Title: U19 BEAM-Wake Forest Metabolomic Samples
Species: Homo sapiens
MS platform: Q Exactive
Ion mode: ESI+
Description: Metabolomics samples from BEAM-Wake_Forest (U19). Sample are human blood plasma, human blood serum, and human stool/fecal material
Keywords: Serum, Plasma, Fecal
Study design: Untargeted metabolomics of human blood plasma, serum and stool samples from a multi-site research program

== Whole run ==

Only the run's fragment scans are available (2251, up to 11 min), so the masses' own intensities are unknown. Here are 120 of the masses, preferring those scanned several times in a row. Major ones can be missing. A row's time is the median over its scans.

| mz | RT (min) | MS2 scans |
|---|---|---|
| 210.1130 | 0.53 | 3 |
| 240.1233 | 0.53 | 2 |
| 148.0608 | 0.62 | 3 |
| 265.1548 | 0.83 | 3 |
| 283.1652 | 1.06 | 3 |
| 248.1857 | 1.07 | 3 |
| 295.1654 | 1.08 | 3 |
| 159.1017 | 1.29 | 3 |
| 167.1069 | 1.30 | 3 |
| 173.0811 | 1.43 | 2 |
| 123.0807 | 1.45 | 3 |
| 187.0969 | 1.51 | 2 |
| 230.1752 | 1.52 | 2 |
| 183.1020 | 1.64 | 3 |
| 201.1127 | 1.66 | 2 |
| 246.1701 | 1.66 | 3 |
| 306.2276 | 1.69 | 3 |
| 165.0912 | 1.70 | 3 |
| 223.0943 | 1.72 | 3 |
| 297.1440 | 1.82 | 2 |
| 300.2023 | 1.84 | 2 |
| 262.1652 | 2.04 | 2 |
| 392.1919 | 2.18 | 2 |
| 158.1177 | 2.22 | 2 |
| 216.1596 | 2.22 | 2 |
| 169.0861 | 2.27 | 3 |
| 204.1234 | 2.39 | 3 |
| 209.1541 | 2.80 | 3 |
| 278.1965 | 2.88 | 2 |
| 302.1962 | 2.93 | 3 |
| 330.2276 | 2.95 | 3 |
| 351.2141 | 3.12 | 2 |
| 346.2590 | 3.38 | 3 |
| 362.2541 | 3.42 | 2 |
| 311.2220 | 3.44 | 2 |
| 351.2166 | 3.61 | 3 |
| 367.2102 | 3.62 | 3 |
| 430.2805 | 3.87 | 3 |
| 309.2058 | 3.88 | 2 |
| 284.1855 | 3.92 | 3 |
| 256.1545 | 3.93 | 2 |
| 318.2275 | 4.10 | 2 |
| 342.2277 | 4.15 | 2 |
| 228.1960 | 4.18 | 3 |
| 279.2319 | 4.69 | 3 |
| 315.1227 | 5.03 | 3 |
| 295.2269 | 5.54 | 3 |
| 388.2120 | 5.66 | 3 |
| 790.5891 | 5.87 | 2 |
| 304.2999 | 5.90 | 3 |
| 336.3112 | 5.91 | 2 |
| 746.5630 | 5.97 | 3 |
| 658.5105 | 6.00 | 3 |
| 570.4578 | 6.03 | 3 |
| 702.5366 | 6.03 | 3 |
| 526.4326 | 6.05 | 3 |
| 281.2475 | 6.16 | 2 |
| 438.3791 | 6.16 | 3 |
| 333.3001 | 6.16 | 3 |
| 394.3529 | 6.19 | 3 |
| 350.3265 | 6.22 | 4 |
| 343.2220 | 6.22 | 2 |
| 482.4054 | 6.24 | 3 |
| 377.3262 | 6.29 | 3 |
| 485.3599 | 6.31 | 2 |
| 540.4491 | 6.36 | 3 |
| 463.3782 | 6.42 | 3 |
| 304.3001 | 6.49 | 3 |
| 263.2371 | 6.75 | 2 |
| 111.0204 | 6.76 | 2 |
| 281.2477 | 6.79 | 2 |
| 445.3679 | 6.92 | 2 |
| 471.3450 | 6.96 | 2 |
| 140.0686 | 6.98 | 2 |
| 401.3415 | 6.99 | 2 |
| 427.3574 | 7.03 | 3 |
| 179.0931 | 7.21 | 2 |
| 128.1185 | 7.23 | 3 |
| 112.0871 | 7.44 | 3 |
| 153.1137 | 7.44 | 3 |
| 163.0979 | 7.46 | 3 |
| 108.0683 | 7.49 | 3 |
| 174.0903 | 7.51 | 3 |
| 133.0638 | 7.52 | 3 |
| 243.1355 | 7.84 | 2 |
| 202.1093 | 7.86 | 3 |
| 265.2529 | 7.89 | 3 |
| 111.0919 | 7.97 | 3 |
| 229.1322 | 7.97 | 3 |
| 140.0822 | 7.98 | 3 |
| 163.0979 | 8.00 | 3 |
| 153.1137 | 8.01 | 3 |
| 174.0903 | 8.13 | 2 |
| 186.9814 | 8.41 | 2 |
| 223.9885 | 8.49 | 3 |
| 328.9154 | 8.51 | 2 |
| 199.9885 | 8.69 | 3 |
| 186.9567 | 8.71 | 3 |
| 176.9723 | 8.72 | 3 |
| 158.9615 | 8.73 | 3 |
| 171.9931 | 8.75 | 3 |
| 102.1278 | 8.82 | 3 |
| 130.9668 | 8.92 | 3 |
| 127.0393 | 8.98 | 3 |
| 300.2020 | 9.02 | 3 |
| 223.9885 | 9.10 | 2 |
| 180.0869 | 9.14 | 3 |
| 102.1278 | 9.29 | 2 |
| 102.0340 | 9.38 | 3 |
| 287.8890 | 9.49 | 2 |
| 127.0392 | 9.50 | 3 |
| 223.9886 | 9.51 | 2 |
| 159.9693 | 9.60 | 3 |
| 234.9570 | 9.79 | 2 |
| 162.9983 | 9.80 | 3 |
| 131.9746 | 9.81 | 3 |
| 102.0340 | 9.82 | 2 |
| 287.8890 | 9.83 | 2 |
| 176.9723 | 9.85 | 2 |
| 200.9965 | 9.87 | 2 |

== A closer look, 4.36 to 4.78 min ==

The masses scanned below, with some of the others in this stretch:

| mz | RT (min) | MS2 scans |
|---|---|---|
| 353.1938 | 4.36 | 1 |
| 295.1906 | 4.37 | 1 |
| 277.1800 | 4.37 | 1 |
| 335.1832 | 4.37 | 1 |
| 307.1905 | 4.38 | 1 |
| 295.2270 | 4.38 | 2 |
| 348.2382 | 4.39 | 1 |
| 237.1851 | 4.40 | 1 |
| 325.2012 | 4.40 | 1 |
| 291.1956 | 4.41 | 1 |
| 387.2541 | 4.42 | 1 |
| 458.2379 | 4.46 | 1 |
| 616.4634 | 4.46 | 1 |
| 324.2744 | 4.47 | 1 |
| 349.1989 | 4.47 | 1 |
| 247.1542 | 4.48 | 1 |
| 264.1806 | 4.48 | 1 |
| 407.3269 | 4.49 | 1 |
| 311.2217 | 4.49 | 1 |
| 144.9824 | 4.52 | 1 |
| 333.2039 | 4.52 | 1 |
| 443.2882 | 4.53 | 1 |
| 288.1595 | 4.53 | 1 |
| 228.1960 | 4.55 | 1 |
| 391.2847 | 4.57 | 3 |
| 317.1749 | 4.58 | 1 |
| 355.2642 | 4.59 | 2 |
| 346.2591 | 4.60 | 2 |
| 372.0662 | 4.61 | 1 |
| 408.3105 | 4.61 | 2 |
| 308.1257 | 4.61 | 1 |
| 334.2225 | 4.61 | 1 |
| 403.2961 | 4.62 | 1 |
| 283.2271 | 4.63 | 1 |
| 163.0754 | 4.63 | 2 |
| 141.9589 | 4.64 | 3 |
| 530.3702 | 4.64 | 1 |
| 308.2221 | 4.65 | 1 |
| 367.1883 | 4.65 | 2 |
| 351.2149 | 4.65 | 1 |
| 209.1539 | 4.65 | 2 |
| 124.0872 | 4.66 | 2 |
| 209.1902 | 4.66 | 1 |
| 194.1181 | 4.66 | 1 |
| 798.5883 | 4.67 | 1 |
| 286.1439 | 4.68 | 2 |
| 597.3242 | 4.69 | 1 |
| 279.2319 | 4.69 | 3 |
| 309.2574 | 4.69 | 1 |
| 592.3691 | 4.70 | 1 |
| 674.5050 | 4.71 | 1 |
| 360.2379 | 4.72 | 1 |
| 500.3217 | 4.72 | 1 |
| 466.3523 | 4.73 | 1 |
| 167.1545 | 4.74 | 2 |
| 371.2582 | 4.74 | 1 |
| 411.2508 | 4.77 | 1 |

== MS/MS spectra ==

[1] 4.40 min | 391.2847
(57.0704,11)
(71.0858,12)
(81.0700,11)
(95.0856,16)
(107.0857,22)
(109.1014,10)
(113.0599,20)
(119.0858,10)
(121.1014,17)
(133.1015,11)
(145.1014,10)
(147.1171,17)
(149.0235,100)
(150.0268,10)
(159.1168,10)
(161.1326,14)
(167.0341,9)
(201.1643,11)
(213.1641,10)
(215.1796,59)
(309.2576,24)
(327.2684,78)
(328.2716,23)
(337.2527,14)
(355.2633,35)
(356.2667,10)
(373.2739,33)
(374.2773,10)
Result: Assigned product ions: 327.2684 C23H35O+, 149.0235 C8H5O3+. Composition C24H39O4+; not identified further. Class: Steroids and steroid derivatives.
Candidates for C24H38O4 [M+H]+, with the chance of each: 7% CC(CCC(=O)O)C1CCC2C3CCC4CCCCC4(C)C3C(=O)C(O)C12C; 5% 3beta-Hydroxy-11-oxo-5beta-cholan-24-oic Acid, CC(CCC(=O)O)C1CCC2C3CCC4CC(O)CCC4(C)C3C(=O)CC12C; 4% 12-Ketolithocholic acid, CC(CCC(=O)O)C1CCC2C3CCC4CC(O)CCC4(C)C3CC(=O)C12C; 4% CCC(=CC1CCC2(O)C3CCC4CC(O)CCC4(C)C3CCC12C)C(=O)O; 80% none of these

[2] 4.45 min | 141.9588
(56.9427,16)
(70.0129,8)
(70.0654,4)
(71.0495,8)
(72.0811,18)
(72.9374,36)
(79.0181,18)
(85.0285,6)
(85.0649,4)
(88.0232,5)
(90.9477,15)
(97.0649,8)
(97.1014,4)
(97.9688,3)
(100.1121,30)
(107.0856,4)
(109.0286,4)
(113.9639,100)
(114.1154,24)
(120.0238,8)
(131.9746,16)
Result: Probably not a sample metabolite as such: iron adduct ion, FeC3H4NO2+.

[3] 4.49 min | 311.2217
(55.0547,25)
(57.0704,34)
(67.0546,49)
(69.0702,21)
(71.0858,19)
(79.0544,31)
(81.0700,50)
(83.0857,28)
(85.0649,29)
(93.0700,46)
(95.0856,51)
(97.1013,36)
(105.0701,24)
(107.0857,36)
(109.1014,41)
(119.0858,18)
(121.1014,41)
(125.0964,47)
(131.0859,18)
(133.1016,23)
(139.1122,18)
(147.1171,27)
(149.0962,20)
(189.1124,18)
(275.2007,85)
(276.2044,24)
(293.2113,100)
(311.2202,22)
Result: Composition C18H31O4+; not identified further.

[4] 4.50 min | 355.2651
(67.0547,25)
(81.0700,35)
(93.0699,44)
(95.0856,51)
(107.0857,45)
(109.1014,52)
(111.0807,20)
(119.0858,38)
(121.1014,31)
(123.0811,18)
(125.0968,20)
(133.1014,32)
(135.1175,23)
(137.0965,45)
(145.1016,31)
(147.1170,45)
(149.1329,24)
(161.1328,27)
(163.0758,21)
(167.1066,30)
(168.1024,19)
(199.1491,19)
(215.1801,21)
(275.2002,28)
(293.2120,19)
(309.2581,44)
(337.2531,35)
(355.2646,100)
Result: Composition C24H35O2+; not identified further.

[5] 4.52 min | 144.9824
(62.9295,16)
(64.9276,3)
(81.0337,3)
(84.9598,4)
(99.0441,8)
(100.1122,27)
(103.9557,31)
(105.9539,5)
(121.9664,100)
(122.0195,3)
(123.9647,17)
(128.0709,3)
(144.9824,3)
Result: Reads as inorganic or metal-containing ion. This scan alone may not settle the call.

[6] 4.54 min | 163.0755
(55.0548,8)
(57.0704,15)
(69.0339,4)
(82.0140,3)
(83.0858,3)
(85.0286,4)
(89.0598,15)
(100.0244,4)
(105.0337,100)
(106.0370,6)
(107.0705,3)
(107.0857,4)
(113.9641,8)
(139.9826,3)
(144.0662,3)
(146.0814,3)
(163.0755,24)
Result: C10H11O2+; most likely C10H10O2 as [M+H]+. No structure assigned.
Candidates for C10H10O2 [M+H]+, with the chance of each: 25% Benzoylacetone, CC(=O)CC(=O)c1ccccc1; 24% Allyl benzoate, C=CCOC(=O)c1ccccc1; 8% 1-hexa-1,3,5-triynoxybutan-2-ol, C#CC#CC#COCC(O)CC; 7% 3-hydroxy-1-phenylbut-3-en-1-one, C=C(O)CC(=O)c1ccccc1; 36% none of these

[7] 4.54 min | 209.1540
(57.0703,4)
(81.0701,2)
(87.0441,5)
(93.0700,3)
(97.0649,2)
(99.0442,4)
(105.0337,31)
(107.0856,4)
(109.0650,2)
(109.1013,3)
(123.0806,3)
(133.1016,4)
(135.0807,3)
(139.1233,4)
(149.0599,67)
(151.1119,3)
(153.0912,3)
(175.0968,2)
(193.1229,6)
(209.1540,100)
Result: Best ion formula, uncertain: C13H21O2+.

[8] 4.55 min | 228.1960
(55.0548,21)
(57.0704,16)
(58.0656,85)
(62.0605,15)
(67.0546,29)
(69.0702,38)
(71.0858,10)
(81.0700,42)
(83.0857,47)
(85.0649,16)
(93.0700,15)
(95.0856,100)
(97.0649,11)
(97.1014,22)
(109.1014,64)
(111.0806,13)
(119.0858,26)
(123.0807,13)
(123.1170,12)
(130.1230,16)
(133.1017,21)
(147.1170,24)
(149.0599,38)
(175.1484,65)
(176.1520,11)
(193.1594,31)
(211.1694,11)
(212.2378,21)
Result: Composition C13H26NO2+; not identified further. Class: Fatty Acyls.

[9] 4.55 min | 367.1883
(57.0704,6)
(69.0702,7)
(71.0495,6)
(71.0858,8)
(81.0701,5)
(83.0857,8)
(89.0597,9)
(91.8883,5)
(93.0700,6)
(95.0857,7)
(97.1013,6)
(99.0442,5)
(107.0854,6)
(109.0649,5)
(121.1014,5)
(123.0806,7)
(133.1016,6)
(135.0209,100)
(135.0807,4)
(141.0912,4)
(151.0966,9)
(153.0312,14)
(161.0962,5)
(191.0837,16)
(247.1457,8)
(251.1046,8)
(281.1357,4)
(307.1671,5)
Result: Small ions: 151.0966 C6H15O4+, 89.0597 C4H9O2+, 83.0857 C6H11+, 71.0858 C5H11+, 69.0702 C5H9+. Tentative formulas, best first: C16H32O7P+ 0.42; C21H28NaO4+ 0.14.

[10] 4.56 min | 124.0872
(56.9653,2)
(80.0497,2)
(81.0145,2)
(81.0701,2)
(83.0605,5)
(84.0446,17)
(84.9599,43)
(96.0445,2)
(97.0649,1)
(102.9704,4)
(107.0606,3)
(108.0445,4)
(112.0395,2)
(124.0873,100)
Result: Best ion formula, uncertain: C6H10N3+. This spectrum alone may not be enough to confirm it.

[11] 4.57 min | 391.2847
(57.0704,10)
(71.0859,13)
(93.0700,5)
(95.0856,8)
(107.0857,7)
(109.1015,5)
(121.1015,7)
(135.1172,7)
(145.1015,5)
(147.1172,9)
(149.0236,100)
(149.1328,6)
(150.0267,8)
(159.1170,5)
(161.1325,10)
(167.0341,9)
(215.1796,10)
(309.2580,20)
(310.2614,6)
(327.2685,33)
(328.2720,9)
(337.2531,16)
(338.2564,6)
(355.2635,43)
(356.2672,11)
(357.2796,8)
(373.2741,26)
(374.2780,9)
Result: Peaks explained: 373.2741 C24H37O3+, 355.2635 C24H35O2+, 327.2685 C23H35O+, 149.0236 C8H5O3+. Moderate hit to 12-Ketolithocholic acid, CC(CCC(=O)O)C1CCC2C3CCC4CC(O)CCC4(C)C3CC(=O)C12C; C24H38O4 as [M+H]+. The formula is firmer than the structure. (Steroids and steroid derivatives)

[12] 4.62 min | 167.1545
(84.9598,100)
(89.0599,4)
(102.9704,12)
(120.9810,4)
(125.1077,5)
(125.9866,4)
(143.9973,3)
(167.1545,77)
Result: Best ion formula, uncertain: C10H19N2+. This spectrum alone may not be enough to confirm it. Much of the strong signal is not assigned to this ion.

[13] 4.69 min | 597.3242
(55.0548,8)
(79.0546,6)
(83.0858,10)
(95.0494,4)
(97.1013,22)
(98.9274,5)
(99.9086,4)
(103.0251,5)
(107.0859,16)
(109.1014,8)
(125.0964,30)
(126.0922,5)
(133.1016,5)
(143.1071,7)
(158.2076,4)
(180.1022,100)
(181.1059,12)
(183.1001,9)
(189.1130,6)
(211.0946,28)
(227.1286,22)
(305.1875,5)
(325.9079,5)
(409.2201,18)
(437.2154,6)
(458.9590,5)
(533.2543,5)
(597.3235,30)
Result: C29H50NaO11+; most likely C29H50O11 as [M+Na]+. No structure assigned. Another ion of the same compound would help confirm this.

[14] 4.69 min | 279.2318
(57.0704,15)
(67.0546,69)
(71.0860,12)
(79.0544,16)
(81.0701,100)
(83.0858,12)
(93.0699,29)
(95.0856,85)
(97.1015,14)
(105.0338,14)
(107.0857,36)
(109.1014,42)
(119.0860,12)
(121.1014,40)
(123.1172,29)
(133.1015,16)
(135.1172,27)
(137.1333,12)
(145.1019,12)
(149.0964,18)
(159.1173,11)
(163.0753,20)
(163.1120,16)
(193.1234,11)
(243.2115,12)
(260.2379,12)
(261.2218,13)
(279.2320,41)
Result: Fragments: 95.0856 C7H11+, 81.0701 C6H9+. Composition C18H31O2+; not identified further. Class: Fatty Acyls.

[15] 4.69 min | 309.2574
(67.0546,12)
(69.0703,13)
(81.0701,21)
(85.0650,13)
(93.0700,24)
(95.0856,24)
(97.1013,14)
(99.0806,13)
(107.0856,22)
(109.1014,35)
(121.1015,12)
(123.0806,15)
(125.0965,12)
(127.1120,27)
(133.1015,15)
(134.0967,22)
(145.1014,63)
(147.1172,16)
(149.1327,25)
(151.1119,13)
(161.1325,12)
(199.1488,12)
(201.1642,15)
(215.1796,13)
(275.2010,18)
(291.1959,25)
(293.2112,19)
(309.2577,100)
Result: Best ion formula, uncertain: C23H33+. May be an in-source fragment.

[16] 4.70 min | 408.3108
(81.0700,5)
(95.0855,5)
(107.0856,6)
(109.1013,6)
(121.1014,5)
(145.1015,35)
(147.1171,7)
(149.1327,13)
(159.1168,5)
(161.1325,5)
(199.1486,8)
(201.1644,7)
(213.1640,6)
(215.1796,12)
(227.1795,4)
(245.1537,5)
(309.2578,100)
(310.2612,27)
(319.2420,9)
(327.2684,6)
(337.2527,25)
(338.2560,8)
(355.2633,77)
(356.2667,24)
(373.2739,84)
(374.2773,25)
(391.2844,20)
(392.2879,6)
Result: Formula C24H38O4, ion [M+NH4]+. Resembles 12-Ketolithocholic acid (CC(CCC(=O)O)C1CCC2C3CCC4CC(O)CCC4(C)C3CC(=O)C12C) but not peak for peak; possibly an isomer.

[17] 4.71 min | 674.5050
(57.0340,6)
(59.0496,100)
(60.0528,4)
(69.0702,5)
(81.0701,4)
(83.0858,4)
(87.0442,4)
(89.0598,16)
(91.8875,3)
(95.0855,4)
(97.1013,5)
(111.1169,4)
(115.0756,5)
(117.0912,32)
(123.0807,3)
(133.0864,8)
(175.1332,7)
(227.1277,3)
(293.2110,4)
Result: Assigned product ions: 175.1332 C9H19O3+, 133.0864 C6H13O3+, 117.0912 C6H13O2+, 89.0598 C4H9O2+, 59.0496 C3H7O+, 57.0340 C3H5O+. Likely PPG (11), CC(O)COC(C)COC(C)COC(C)COC(C)COC(C)COC(C)COC(C)COC(C)COC(C)COC(C)CO (C33H68O12, [M+NH4]+).
Candidates for C33H68O12 [M+NH4]+, with the chance of each: 87% PPG (11), CC(O)COC(C)COC(C)COC(C)COC(C)COC(C)COC(C)COC(C)COC(C)COC(C)COC(C)CO; 13% none of these

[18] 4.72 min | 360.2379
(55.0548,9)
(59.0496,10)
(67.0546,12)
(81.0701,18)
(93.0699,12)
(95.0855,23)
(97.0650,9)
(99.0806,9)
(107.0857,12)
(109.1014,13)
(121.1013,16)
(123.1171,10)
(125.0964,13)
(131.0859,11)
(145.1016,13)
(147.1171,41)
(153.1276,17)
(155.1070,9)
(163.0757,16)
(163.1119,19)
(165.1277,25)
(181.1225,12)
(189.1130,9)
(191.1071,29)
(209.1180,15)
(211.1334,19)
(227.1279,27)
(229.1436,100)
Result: C18H34NO6+; most likely C18H30O6 as [M+NH4]+. No structure assigned. This scan alone may not settle the call.

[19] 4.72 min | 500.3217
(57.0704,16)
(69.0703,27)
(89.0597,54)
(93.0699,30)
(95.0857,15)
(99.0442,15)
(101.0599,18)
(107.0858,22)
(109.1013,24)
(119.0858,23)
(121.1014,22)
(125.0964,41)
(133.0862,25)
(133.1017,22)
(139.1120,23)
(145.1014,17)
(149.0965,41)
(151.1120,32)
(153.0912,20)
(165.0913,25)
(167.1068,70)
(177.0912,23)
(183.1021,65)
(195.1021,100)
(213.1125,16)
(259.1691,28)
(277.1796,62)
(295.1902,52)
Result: C26H46NO8+; most likely C26H42O8 as [M+NH4]+. No structure assigned. This scan alone may not settle the call.

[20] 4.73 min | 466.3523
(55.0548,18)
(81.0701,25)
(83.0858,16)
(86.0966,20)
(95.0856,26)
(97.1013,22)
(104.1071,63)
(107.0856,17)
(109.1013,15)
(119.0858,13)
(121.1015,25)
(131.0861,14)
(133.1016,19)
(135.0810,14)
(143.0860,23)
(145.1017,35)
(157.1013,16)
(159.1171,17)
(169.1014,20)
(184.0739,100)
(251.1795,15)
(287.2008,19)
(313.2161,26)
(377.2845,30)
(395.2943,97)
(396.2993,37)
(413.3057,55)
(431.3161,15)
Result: Neutral losses: H2O + NH3 to 431.3161. Small ions: 145.1017 C11H13+, 121.1015 C9H13+, 104.1071 C5H14NO+, 95.0856 C7H11+, 81.0701 C6H9+.

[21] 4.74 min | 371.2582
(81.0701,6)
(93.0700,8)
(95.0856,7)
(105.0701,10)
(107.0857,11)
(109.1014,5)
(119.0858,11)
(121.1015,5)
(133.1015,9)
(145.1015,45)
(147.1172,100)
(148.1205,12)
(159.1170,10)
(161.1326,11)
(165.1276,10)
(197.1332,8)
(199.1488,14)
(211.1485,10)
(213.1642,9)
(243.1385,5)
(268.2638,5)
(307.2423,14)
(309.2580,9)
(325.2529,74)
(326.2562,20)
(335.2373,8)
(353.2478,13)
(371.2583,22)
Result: Assigned product ions: 325.2529 C23H33O+, 147.1172 C11H15+. Composition C24H35O3+; not identified further. Class: Steroids and steroid derivatives.

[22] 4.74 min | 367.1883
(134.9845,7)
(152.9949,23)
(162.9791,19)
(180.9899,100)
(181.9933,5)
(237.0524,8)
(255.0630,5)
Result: C16H32O7P+; most likely C16H31O7P as [M+H]+. No structure assigned. Class: Organic phosphonic acids and derivatives.
Candidates for C16H31O7P [M+H]+, with the chance of each: 7% CCCCOC(=O)CC(C(=O)O)P(=O)(OCCCC)OCCCC (in silico); 5% CCCCOC(=O)CC(C(=O)OCCCC)P(=O)(OCC)OCC (in silico); 88% none of these

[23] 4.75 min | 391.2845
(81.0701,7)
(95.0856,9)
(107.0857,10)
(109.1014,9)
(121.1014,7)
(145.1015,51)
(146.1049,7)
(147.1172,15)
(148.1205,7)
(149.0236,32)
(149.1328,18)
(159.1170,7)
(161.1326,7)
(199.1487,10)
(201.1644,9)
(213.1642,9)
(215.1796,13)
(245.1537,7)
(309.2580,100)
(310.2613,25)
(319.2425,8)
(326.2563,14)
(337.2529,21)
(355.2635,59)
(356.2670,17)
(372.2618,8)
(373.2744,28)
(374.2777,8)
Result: [M+H]+, C24H38O4, OC(=O)CCC(C)C1CCC2C3CCC4CC(O)CCC4(C)C3CC(=O)C12C, 12-Ketolithocholic acid [level 2]

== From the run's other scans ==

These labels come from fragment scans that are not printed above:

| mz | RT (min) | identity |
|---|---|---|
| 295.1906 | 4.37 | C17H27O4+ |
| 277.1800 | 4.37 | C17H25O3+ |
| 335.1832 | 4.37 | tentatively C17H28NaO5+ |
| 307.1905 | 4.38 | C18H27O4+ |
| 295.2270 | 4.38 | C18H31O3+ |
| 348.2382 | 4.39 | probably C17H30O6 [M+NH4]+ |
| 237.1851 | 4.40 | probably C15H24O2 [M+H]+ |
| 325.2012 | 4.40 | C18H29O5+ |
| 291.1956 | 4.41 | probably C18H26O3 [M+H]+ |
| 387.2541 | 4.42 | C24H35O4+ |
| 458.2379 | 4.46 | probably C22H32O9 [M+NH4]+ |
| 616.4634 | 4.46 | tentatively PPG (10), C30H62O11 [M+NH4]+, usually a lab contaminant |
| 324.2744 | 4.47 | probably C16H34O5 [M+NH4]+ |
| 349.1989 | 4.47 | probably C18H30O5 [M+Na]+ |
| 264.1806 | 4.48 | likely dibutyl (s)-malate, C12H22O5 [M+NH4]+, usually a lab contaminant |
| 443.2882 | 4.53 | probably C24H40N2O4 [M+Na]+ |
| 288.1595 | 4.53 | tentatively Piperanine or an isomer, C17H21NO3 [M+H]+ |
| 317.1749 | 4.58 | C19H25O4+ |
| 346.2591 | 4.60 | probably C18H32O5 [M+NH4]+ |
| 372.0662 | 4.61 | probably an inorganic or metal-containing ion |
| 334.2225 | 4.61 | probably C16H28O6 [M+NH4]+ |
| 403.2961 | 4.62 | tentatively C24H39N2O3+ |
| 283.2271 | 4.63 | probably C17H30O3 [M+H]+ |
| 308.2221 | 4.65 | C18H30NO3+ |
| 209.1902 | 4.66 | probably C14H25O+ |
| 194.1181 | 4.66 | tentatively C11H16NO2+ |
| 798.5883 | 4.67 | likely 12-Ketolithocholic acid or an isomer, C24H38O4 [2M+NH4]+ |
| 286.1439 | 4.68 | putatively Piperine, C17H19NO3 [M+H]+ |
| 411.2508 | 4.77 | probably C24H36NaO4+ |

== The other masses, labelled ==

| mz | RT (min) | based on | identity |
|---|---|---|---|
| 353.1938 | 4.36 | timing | probably [M+Na]+ of the molecule that gives 348.2382 (C17H30O6) |
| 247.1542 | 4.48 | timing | probably [M+H]+ of the molecule that gives 264.1806 (likely dibutyl (s)-malate), usually a lab contaminant |
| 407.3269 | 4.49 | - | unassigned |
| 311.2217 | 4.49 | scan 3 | C18H31O4+ |
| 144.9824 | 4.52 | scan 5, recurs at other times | probably an inorganic or metal-containing ion (perhaps background, or a peak's tail) |
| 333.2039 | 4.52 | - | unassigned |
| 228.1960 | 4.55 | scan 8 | C13H26NO2+ |
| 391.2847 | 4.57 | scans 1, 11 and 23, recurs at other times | putatively 12-Ketolithocholic acid, C24H38O4 [M+H]+ (perhaps background, or a peak's tail) |
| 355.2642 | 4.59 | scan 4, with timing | probably [M+H-2H2O]+ of the molecule that gives 798.5883 (likely 12-Ketolithocholic acid or an isomer) |
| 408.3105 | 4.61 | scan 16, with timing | probably [M+NH4]+ of the molecule that gives 798.5883 (likely 12-Ketolithocholic acid or an isomer) |
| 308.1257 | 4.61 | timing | probably [M+Na]+ of the molecule that gives 286.1439 (putatively Piperine) |
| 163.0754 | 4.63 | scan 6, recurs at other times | probably C10H10O2 [M+H]+ (perhaps background, or a peak's tail) |
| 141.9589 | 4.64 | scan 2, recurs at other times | probably an iron adduct ion (perhaps background, or a peak's tail) |
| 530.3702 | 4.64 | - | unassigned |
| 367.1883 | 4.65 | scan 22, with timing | probably C16H31O7P [M+H]+, though it may just be [M+K]+ of the molecule that gives 346.2591 (C18H32O5) |
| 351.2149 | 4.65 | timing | probably [M+Na]+ of the molecule that gives 346.2591 (C18H32O5) |
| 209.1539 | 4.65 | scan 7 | tentatively C13H21O2+ |
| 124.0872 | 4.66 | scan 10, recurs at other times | tentatively C6H10N3+ (perhaps background, or a peak's tail) |
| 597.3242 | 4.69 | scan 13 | probably C29H50O11 [M+Na]+ |
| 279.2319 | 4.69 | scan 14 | C18H31O2+ |
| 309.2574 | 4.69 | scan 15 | tentatively C23H33+ |
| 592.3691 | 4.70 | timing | probably [M+NH4]+ of the molecule that gives 597.3242 (C29H50O11) |
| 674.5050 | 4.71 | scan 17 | likely PPG (11), C33H68O12 [M+NH4]+, usually a lab contaminant |
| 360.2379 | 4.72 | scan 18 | probably C18H30O6 [M+NH4]+ |
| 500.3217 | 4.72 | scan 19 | probably C26H42O8 [M+NH4]+ |
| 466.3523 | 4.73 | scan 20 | unassigned |
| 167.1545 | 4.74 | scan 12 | tentatively C10H19N2+ (the spectrum may be mixed) |
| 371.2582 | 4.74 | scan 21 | C24H35O3+ |

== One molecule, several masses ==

- At 4.39 min, 2 masses probably come from one molecule, C17H30O6: 348.2382 [M+NH4]+ and 353.1938 [M+Na]+.
- At 4.48 min, 2 masses probably come from one molecule, likely dibutyl (s)-malate (C12H22O5), usually a lab contaminant: 264.1806 [M+NH4]+ and 247.1542 [M+H]+.
- At 4.60 min, 2 masses probably come from one molecule, C18H32O5: 346.2591 [M+NH4]+ and 351.2149 [M+Na]+.
- At 4.67 min, 3 masses probably come from one molecule, likely 12-Ketolithocholic acid or an isomer (C24H38O4): 798.5883 [2M+NH4]+, 408.3105 [M+NH4]+ and 355.2642 [M+H-2H2O]+.
- At 4.68 min, 2 masses probably come from one molecule, putatively Piperine (C17H19NO3): 286.1439 [M+H]+ and 308.1257 [M+Na]+.
- At 4.69 min, 2 masses probably come from one molecule, C29H50O11: 597.3242 [M+Na]+ and 592.3691 [M+NH4]+.